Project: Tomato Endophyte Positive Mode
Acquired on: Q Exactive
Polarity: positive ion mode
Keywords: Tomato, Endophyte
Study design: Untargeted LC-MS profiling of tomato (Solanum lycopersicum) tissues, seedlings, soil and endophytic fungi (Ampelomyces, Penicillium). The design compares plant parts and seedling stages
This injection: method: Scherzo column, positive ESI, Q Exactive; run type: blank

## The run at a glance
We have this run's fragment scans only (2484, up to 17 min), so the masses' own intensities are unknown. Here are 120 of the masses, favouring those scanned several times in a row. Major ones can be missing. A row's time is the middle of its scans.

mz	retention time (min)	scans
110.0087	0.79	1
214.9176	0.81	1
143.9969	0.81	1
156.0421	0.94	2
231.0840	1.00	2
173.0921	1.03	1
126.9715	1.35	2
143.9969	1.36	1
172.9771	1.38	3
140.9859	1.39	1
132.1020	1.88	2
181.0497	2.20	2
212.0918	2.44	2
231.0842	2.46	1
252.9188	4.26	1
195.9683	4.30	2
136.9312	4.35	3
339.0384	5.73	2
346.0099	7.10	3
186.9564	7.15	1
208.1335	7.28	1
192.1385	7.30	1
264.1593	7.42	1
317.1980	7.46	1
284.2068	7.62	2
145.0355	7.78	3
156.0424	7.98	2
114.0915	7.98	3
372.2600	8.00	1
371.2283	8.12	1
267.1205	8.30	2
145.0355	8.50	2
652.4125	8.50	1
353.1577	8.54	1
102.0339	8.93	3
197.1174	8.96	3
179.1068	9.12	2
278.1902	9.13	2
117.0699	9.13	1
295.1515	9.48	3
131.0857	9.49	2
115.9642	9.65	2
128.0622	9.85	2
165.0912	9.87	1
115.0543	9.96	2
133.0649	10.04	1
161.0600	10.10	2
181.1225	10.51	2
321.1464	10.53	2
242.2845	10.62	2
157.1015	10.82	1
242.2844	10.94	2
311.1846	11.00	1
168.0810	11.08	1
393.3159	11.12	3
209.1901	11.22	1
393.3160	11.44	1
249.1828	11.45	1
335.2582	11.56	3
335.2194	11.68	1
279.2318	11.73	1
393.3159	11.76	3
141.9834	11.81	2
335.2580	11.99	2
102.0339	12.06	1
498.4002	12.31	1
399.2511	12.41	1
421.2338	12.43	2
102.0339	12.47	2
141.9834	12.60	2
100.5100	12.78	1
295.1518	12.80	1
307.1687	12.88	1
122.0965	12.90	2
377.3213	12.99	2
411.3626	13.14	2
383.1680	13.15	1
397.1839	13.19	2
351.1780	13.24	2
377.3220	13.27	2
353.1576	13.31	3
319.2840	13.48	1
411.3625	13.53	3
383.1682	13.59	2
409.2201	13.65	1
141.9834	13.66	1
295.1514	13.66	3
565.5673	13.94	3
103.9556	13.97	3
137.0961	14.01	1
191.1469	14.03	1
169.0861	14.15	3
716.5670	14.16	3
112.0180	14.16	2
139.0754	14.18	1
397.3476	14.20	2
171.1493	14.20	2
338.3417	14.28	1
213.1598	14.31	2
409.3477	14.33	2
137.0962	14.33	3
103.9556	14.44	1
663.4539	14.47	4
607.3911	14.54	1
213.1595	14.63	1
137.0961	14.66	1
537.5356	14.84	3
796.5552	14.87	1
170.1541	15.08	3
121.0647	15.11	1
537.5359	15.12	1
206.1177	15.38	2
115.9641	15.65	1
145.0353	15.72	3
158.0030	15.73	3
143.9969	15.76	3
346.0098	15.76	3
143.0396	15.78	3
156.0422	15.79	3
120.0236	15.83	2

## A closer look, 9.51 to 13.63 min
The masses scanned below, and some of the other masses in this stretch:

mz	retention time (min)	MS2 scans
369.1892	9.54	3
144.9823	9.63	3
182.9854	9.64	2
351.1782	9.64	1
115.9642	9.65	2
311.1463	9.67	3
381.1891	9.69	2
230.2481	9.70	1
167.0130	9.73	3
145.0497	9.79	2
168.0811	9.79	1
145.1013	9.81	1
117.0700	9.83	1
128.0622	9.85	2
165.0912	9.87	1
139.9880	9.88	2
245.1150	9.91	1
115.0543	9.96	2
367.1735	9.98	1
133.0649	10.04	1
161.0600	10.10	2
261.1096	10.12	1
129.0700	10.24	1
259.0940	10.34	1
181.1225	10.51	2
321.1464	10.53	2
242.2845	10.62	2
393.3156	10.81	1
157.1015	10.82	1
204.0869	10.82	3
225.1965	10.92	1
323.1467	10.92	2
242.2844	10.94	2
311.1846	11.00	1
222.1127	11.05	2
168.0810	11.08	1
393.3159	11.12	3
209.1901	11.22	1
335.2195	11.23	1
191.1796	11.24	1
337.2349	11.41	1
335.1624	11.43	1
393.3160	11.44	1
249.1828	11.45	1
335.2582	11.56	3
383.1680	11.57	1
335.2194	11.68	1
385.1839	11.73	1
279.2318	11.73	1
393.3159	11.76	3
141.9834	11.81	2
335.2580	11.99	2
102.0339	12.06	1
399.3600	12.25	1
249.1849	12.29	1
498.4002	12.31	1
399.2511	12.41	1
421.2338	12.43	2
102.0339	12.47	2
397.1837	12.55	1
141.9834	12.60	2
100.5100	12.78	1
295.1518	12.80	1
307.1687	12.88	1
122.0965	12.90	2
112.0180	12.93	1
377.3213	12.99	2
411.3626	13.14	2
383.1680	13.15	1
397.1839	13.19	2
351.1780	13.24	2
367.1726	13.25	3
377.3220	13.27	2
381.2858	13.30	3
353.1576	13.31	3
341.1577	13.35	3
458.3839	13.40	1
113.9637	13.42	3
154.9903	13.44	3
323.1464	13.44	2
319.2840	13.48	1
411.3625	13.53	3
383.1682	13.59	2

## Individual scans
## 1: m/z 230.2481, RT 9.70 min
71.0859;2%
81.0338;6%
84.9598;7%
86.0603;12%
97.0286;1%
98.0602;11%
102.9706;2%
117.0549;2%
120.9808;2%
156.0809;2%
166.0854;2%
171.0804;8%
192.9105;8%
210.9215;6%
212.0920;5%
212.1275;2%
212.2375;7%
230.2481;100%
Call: Ion formula probably C14H32NO+.

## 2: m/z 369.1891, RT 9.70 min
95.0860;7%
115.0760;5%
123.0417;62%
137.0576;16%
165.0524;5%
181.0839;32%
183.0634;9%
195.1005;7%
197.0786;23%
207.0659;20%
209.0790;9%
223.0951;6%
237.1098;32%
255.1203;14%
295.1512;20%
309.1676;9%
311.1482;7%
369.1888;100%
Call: Ion C17H30NaO7+, likely [M+Na]+ of C17H30O7; structure open.
Fragment ions: 369.1888: precursor; 309.1676: C15H26NaO5+ loss of C2H4O2; 295.1512: C14H24NaO5+ loss of C3H6O2; 255.1203: C11H20NaO5+ loss of C6H10O2; 237.1098: C11H18NaO4+ loss of C6H12O3; 223.0951: C10H16NaO4+ loss of C7H14O3; 209.0790: C9H14NaO4+ loss of C8H16O3; 197.0786: C8H14NaO4+ loss of C9H16O3; 195.1005: C9H16NaO3+ loss of C8H14O4; 183.0634: C7H12NaO4+ loss of C10H18O3; 181.0839: C8H14NaO3+ loss of C9H16O4; 165.0524: C7H10NaO3+; 137.0576: C6H10NaO2+; 123.0417: C5H8NaO2+; 115.0760: C6H11O2+; 95.0860: C7H11+

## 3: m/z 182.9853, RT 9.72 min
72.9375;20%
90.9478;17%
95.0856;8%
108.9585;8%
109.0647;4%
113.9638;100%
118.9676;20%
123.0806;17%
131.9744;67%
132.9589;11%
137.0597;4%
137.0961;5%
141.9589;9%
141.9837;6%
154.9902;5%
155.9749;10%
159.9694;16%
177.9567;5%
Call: Likely inorganic or metal-containing ion.

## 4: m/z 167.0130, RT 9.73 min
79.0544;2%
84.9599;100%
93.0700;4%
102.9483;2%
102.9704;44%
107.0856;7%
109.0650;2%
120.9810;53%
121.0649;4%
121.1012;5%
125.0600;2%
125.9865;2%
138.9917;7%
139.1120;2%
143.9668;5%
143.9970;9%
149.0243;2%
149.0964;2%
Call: Likely inorganic or metal-containing ion. This scan alone may not settle the call.

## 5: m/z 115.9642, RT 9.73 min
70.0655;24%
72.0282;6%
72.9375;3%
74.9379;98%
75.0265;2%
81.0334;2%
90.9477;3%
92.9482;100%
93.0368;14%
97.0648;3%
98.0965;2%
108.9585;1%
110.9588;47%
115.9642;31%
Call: Likely inorganic or metal-containing ion.

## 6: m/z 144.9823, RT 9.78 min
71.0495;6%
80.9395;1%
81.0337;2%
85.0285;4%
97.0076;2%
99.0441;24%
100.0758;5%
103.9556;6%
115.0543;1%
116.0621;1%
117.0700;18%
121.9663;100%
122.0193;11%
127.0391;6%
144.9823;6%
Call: Likely inorganic or metal-containing ion. This scan alone may not settle the call.

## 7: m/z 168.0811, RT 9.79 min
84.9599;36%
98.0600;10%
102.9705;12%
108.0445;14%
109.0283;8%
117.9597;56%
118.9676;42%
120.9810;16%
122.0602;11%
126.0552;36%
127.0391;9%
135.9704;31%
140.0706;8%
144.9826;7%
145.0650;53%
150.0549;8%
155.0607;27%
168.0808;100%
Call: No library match. No formula scored well.

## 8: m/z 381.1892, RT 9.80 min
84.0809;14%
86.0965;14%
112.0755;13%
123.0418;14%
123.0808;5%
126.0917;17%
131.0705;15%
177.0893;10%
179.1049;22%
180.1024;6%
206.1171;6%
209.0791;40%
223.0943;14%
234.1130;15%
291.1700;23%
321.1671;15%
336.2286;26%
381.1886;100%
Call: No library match. No formula scored well. By mass alone: 131.0705 C6H11O3+, 126.0917 C7H12NO+, 123.0808 C8H11O+, 86.0965 C5H12N+, 84.0809 C5H10N+. Often a marker: 86.0965 (leucine or isoleucine immonium), 84.0809 (lysine or pipecolate immonium); isomers are possible.

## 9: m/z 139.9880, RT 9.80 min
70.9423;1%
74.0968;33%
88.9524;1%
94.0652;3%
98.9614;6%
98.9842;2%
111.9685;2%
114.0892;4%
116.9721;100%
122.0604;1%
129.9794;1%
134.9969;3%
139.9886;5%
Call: Likely inorganic or metal-containing ion.

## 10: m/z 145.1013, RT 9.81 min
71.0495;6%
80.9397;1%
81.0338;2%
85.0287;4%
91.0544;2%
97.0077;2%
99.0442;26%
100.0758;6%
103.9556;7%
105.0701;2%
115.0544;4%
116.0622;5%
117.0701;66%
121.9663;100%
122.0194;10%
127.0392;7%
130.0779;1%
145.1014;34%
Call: Ion formula probably C11H13+. May be an in-source fragment. Much of the strong signal is not assigned to this ion.

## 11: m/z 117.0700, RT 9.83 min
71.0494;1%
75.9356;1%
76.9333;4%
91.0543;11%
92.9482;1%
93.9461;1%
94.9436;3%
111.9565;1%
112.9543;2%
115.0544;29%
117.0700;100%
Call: Ion formula C9H9+; adduct and structure open.

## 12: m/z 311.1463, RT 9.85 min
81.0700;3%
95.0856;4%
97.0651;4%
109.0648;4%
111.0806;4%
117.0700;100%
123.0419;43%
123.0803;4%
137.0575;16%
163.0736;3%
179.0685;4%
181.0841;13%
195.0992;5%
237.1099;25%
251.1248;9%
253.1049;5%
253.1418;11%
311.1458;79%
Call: Ion C14H24NaO6+, likely [M+Na]+ of C14H24O6; structure open.
Fragment ions: 311.1458: precursor; 253.1418: C12H22NaO4+ loss of C2H2O2; 253.1049: C11H18NaO5+ loss of C3H6O; 251.1248: C12H20NaO4+ loss of C2H4O2; 237.1099: C11H18NaO4+ loss of C3H6O2; 195.0992: C9H16NaO3+ loss of C5H8O3; 181.0841: C8H14NaO3+ loss of C6H10O3; 179.0685: C8H12NaO3+ loss of C6H12O3; 137.0575: C6H10NaO2+ loss of C8H14O4; 123.0419: C5H8NaO2+ loss of C9H16O4; 117.0700: C9H9+; 97.0651: C6H9O+; 95.0856: C7H11+

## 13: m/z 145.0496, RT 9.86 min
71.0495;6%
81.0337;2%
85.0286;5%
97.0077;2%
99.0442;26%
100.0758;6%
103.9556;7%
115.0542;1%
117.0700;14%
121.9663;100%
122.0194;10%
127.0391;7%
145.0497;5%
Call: Ion formula C6H9O4+; adduct and structure open. Much of the strong signal is not assigned to this ion.

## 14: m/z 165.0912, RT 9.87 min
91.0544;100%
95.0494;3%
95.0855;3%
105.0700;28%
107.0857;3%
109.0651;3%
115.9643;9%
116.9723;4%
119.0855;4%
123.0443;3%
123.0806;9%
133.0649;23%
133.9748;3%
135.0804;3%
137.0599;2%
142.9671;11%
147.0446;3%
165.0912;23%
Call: Ion C10H13O2+, likely [M+H]+ of C10H12O2; structure open.
Fragment ions: 165.0912: precursor; 133.0649: C9H9O+ loss of CH4O; 123.0806: C8H11O+ loss of C2H2O; 119.0855: C9H11+ loss of CH2O2; 105.0700: C8H9+ loss of C2H4O2; 91.0544: C7H7+ loss of C3H6O2
Chance of each structure for C10H12O2 [M+H]+: Methyl 3-phenylpropionate, COC(=O)CCc1ccccc1 (0.27); something else (0.73)

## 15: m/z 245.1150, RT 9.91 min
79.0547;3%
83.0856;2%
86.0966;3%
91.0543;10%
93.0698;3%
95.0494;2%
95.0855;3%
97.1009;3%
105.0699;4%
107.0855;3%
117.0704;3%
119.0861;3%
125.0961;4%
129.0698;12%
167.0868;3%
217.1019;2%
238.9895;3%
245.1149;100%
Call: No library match. No formula scored well. By mass alone: 119.0861 C9H11+, 117.0704 C9H9+, 107.0855 C8H11+, 105.0699 C8H9+, 97.1009 C7H13+, 95.0855 C7H11+, 95.0494 C6H7O+, 93.0698 C7H9+, 91.0543 C7H7+, 86.0966 C5H12N+, 83.0856 C6H11+, 79.0547 C6H7+. Often a marker: 91.0543 (benzyl or tropylium), 86.0966 (leucine or isoleucine immonium); isomers are possible.

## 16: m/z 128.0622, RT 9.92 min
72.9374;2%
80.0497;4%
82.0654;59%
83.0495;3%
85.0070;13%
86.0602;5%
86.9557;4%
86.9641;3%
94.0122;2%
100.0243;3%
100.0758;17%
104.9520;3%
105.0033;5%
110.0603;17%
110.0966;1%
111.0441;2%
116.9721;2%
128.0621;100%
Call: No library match. No formula scored well.

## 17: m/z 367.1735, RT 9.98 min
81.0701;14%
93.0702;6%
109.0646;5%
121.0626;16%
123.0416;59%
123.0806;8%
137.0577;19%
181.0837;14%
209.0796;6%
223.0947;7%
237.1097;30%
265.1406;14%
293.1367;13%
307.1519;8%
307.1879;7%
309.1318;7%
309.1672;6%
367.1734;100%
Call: Ion C17H28NaO7+, likely [M+Na]+ of C17H28O7; structure open. This scan alone may not settle the call.
Fragment ions: 367.1734: precursor; 309.1672: C15H26NaO5+ loss of C2H2O2; 309.1318: C14H22NaO6+ loss of C3H6O; 307.1519: C15H24NaO5+ loss of C2H4O2; 293.1367: C14H22NaO5+ loss of C3H6O2; 265.1406: C13H22NaO4+ loss of C4H6O3; 237.1097: C11H18NaO4+ loss of C6H10O3; 223.0947: C10H16NaO4+ loss of C7H12O3; 209.0796: C9H14NaO4+ loss of C8H14O3; 181.0837: C8H14NaO3+ loss of C9H14O4; 137.0577: C6H10NaO2+; 123.0806: C8H11O+; 123.0416: C5H8NaO2+; 121.0626: C6H10NaO+; 109.0646: C7H9O+; 93.0702: C7H9+; 81.0701: C6H9+

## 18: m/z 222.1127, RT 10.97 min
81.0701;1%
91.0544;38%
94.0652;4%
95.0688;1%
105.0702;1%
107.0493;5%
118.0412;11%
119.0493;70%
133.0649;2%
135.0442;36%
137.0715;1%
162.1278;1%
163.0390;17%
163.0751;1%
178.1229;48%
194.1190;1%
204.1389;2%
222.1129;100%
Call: Ion formula C12H16NO3+; adduct and structure open.
Fragment ions: 222.1129: precursor; 178.1229: C11H16NO+ loss of CO2; 163.0390: C9H7O3+ loss of C3H9N; 135.0442: C8H7O2+ loss of C4H9NO; 119.0493: C8H7O+ loss of C4H9NO2; 118.0412: C8H6O+•; 107.0493: C7H7O+ loss of C5H9NO2; 94.0652: C6H8N+ loss of C6H8O3; 91.0544: C7H7+ loss of C5H9NO3

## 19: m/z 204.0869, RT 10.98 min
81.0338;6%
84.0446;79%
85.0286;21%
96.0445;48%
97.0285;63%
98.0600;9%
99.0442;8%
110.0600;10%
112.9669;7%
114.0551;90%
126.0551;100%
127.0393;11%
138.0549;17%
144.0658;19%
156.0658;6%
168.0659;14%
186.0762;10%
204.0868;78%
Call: Ion formula C8H14NO5+; adduct and structure open. Likely class: Organooxygen compounds.
Fragment ions: 204.0868: precursor; 186.0762: C8H12NO4+ loss of H2O; 168.0659: C8H10NO3+ loss of 2 H2O; 156.0658: C7H10NO3+ loss of CH4O2; 144.0658: C6H10NO3+ loss of C2H4O2; 138.0549: C7H8NO2+; 127.0393: C6H7O3+ loss of C2H7NO2; 126.0551: C6H8NO2+ loss of C2H6O3; 114.0551: C5H8NO2+ loss of C3H6O3; 110.0600: C6H8NO+ loss of C2H6O4; 99.0442: C5H7O2+ loss of C3H7NO3; 98.0600: C5H8NO+ loss of C3H6O4; 97.0285: C5H5O2+ loss of C3H9NO3; 96.0445: C5H6NO+ loss of C3H8O4; 85.0286: C4H5O2+ loss of C4H9NO3; 84.0446: C4H6NO+ loss of C4H8O4; 81.0338: C5H5O+ loss of C3H9NO4

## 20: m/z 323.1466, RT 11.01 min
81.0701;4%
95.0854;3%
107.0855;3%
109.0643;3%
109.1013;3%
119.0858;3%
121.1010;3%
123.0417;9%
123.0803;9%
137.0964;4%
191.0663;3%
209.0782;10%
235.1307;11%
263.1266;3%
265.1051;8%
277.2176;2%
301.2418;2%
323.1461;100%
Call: Ion C15H24NaO6+, likely [M+Na]+ of C15H24O6; structure open.
Fragment ions: 323.1461: precursor; 265.1051: C12H18NaO5+ loss of C3H6O; 263.1266: C13H20NaO4+ loss of C2H4O2; 235.1307: C12H20NaO3+ loss of C3H4O3; 209.0782: C9H14NaO4+ loss of C6H10O2; 137.0964: C9H13O+ loss of C6H11NaO5; 123.0803: C8H11O+; 123.0417: C5H8NaO2+; 121.1010: C9H13+; 119.0858: C9H11+; 109.1013: C8H13+; 109.0643: C7H9O+; 107.0855: C8H11+; 95.0854: C7H11+; 81.0701: C6H9+

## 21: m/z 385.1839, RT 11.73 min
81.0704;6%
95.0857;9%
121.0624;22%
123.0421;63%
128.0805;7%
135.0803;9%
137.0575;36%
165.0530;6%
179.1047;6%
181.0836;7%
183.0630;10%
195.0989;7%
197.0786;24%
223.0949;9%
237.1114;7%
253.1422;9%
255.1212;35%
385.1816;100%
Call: Ion formula probably C17H30NaO8+.
Fragment ions: 385.1816: precursor; 255.1212: C11H20NaO5+ loss of C6H10O3; 253.1422: C12H22NaO4+ loss of C5H8O4; 237.1114: C11H18NaO4+ loss of C6H12O4; 223.0949: C10H16NaO4+ loss of C7H14O4; 197.0786: C8H14NaO4+ loss of C9H16O4; 195.0989: C9H16NaO3+ loss of C8H14O5; 183.0630: C7H12NaO4+; 181.0836: C8H14NaO3+; 179.1047: C9H16NaO2+; 165.0530: C7H10NaO3+; 137.0575: C6H10NaO2+; 135.0803: C9H11O+; 123.0421: C5H8NaO2+; 121.0624: C6H10NaO+; 95.0857: C7H11+; 81.0704: C6H9+

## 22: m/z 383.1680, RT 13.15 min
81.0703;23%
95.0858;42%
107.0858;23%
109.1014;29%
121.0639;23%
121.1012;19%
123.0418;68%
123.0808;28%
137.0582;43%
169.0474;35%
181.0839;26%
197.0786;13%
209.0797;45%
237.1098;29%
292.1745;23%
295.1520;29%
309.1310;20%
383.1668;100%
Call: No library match. No formula scored well. Mass differences fit C6H10O4 to 237.1098. By mass alone: 123.0808 C8H11O+, 121.1012 C9H13+, 109.1014 C8H13+, 107.0858 C8H11+, 95.0858 C7H11+, 81.0703 C6H9+.

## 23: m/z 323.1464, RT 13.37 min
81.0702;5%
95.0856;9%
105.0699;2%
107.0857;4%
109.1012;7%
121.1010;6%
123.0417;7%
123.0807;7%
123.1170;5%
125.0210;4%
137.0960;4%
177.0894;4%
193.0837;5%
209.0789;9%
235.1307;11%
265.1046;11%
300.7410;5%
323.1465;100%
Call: Ion formula probably C15H24NaO6+.
Fragment ions: 323.1465: precursor; 265.1046: C12H18NaO5+ loss of C3H6O; 235.1307: C12H20NaO3+ loss of C3H4O3; 209.0789: C9H14NaO4+ loss of C6H10O2; 193.0837: C9H14NaO3+ loss of C6H10O3; 177.0894: C9H14NaO2+ loss of C6H10O4; 137.0960: C9H13O+ loss of C6H11NaO5; 125.0210: C4H6NaO3+ loss of C11H18O3; 123.1170: C9H15+; 123.0807: C8H11O+; 123.0417: C5H8NaO2+; 121.1010: C9H13+; 109.1012: C8H13+; 107.0857: C8H11+; 105.0699: C8H9+; 95.0856: C7H11+; 81.0702: C6H9+

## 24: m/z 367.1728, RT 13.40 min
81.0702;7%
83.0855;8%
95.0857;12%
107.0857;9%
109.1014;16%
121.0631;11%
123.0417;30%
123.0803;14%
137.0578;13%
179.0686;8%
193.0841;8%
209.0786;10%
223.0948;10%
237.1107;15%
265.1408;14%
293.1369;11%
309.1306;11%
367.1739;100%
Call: Ion C17H28NaO7+, likely [M+Na]+ of C17H28O7; structure open.
Fragment ions: 367.1739: precursor; 309.1306: C14H22NaO6+ loss of C3H6O; 293.1369: C14H22NaO5+ loss of C3H6O2; 265.1408: C13H22NaO4+ loss of C4H6O3; 237.1107: C11H18NaO4+ loss of C6H10O3; 223.0948: C10H16NaO4+ loss of C7H12O3; 209.0786: C9H14NaO4+ loss of C8H14O3; 193.0841: C9H14NaO3+ loss of C8H14O4; 179.0686: C8H12NaO3+ loss of C9H16O4; 137.0578: C6H10NaO2+; 123.0803: C8H11O+; 123.0417: C5H8NaO2+; 121.0631: C6H10NaO+; 109.1014: C8H13+; 107.0857: C8H11+; 95.0857: C7H11+; 83.0855: C6H11+; 81.0702: C6H9+

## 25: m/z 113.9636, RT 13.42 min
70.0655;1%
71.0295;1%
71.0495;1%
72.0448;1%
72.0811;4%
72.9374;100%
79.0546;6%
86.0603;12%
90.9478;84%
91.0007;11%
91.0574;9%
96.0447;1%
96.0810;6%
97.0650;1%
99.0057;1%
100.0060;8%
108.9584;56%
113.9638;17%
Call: Reads as iron adduct ion (FeC2H4NO+).

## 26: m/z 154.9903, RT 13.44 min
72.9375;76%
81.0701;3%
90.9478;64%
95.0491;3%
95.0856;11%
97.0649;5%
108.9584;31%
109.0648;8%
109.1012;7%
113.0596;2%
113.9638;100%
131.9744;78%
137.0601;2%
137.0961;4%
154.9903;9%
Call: Likely inorganic or metal-containing ion.

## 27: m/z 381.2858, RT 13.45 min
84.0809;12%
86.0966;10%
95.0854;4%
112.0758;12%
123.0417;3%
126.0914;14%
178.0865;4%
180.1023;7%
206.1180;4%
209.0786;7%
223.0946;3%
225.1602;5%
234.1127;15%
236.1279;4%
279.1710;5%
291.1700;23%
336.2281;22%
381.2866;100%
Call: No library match. No formula scored well. Mass differences fit C2H7N to 336.2281. By mass alone: 95.0854 C7H11+, 86.0966 C5H12N+, 84.0809 C5H10N+. Often a marker: 86.0966 (leucine or isoleucine immonium), 84.0809 (lysine or pipecolate immonium); isomers are possible.

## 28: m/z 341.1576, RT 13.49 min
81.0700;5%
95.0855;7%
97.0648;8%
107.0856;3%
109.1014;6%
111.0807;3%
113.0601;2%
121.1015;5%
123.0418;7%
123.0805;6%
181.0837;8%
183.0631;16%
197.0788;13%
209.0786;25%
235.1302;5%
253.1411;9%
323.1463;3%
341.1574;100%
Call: Ion formula probably C15H26NaO7+.
Fragment ions: 341.1574: precursor; 323.1463: C15H24NaO6+ loss of H2O; 253.1411: C12H22NaO4+ loss of C3H4O3; 235.1302: C12H20NaO3+ loss of C3H6O4; 209.0786: C9H14NaO4+ loss of C6H12O3; 197.0788: C8H14NaO4+ loss of C7H12O3; 183.0631: C7H12NaO4+ loss of C8H14O3; 181.0837: C8H14NaO3+ loss of C7H12O4; 123.0805: C8H11O+; 123.0418: C5H8NaO2+; 121.1015: C9H13+; 113.0601: C6H9O2+; 111.0807: C7H11O+; 109.1014: C8H13+; 107.0856: C8H11+; 97.0648: C6H9O+; 95.0855: C7H11+; 81.0700: C6H9+

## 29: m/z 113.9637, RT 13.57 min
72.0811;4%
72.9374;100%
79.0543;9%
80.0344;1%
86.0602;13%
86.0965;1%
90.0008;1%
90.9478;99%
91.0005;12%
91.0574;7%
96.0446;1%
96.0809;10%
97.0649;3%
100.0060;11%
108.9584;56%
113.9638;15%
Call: Reads as iron adduct ion (FeC2H4NO+).

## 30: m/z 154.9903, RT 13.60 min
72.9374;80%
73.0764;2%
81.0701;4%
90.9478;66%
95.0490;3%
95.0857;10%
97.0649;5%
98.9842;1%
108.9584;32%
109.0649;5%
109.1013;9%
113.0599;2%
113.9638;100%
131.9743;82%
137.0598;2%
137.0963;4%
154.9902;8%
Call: Likely inorganic or metal-containing ion.

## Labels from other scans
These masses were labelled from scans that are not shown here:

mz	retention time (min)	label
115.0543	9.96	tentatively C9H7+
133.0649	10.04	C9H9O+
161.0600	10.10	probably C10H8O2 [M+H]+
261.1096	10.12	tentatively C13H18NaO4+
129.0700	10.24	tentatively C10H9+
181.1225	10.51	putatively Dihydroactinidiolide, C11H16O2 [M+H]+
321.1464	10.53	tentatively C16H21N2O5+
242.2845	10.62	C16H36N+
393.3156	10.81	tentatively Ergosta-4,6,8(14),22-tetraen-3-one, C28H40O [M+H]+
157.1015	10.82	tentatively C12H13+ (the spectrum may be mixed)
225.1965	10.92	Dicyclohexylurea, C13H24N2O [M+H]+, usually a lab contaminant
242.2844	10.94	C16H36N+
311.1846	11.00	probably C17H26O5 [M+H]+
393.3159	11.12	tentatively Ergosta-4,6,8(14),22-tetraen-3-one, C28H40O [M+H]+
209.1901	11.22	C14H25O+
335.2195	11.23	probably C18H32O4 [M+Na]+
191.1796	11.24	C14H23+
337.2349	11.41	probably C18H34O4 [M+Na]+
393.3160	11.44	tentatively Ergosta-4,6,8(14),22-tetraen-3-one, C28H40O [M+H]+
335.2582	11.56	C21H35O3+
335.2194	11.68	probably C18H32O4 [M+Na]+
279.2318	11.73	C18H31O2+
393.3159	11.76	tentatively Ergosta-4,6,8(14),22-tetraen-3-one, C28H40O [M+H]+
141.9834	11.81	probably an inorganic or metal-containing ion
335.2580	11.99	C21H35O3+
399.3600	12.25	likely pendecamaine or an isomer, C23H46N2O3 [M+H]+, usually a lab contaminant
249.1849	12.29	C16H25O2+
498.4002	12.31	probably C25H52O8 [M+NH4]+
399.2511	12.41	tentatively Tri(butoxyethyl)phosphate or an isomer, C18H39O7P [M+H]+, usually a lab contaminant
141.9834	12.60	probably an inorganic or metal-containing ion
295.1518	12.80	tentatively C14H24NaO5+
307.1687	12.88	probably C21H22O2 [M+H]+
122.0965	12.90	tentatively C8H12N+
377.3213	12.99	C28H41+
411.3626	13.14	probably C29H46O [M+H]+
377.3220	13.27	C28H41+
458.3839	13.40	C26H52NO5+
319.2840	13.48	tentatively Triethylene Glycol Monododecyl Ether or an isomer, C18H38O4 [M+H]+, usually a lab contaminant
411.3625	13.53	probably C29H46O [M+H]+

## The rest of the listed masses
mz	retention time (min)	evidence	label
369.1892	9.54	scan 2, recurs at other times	probably C17H30O7 [M+Na]+ (perhaps background, or a peak's tail)
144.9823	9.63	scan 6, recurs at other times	probably an inorganic or metal-containing ion (perhaps background, or a peak's tail)
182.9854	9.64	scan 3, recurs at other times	probably an inorganic or metal-containing ion (perhaps background, or a peak's tail)
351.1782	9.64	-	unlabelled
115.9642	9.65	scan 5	probably an inorganic or metal-containing ion
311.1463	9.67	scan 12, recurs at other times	probably C14H24O6 [M+Na]+ (perhaps background, or a peak's tail)
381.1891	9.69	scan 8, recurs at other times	unlabelled (perhaps background, or a peak's tail)
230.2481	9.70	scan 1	tentatively C14H32NO+
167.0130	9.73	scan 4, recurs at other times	probably an inorganic or metal-containing ion (perhaps background, or a peak's tail)
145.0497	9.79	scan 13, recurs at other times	probably C6H9O4+ (the spectrum may be mixed) (perhaps background, or a peak's tail)
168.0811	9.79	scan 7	unlabelled
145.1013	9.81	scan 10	tentatively C11H13+ (the spectrum may be mixed)
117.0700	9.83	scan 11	probably C9H9+
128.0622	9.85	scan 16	unlabelled
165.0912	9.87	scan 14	probably C10H12O2 [M+H]+
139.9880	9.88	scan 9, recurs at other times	probably an inorganic or metal-containing ion (perhaps background, or a peak's tail)
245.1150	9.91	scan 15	unlabelled
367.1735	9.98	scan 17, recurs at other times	probably C17H28O7 [M+Na]+ (perhaps background, or a peak's tail)
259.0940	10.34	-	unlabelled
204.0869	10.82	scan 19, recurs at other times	C8H14NO5+ (perhaps background, or a peak's tail)
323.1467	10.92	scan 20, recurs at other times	probably C15H24O6 [M+Na]+ (perhaps background, or a peak's tail)
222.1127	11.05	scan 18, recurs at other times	C12H16NO3+ (perhaps background, or a peak's tail)
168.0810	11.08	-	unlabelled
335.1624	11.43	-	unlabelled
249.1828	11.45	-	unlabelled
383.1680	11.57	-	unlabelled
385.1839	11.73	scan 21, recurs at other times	tentatively C17H30NaO8+ (perhaps background, or a peak's tail)
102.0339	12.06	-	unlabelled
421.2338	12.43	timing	probably [M+Na]+ of the molecule that gives 399.2511 (tentatively Tri(butoxyethyl)phosphate or an isomer), usually a lab contaminant
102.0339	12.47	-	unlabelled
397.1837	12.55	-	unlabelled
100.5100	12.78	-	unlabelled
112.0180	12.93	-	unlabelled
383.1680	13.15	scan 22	unlabelled
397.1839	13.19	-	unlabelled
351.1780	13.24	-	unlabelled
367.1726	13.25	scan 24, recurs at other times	probably C17H28O7 [M+Na]+ (perhaps background, or a peak's tail)
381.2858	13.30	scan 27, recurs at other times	unlabelled (perhaps background, or a peak's tail)
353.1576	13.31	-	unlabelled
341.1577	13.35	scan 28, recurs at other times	tentatively C15H26NaO7+ (perhaps background, or a peak's tail)
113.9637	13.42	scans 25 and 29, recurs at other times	probably an iron adduct ion (perhaps background, or a peak's tail)
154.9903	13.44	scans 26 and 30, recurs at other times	probably an inorganic or metal-containing ion (perhaps background, or a peak's tail)
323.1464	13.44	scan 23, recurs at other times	tentatively C15H24NaO6+ (perhaps background, or a peak's tail)
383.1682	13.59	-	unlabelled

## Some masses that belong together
- At 12.41 min, 2 masses probably come from one molecule, tentatively Tri(butoxyethyl)phosphate or an isomer (C18H39O7P), usually a lab contaminant: 399.2511 [M+H]+ and 421.2338 [M+Na]+.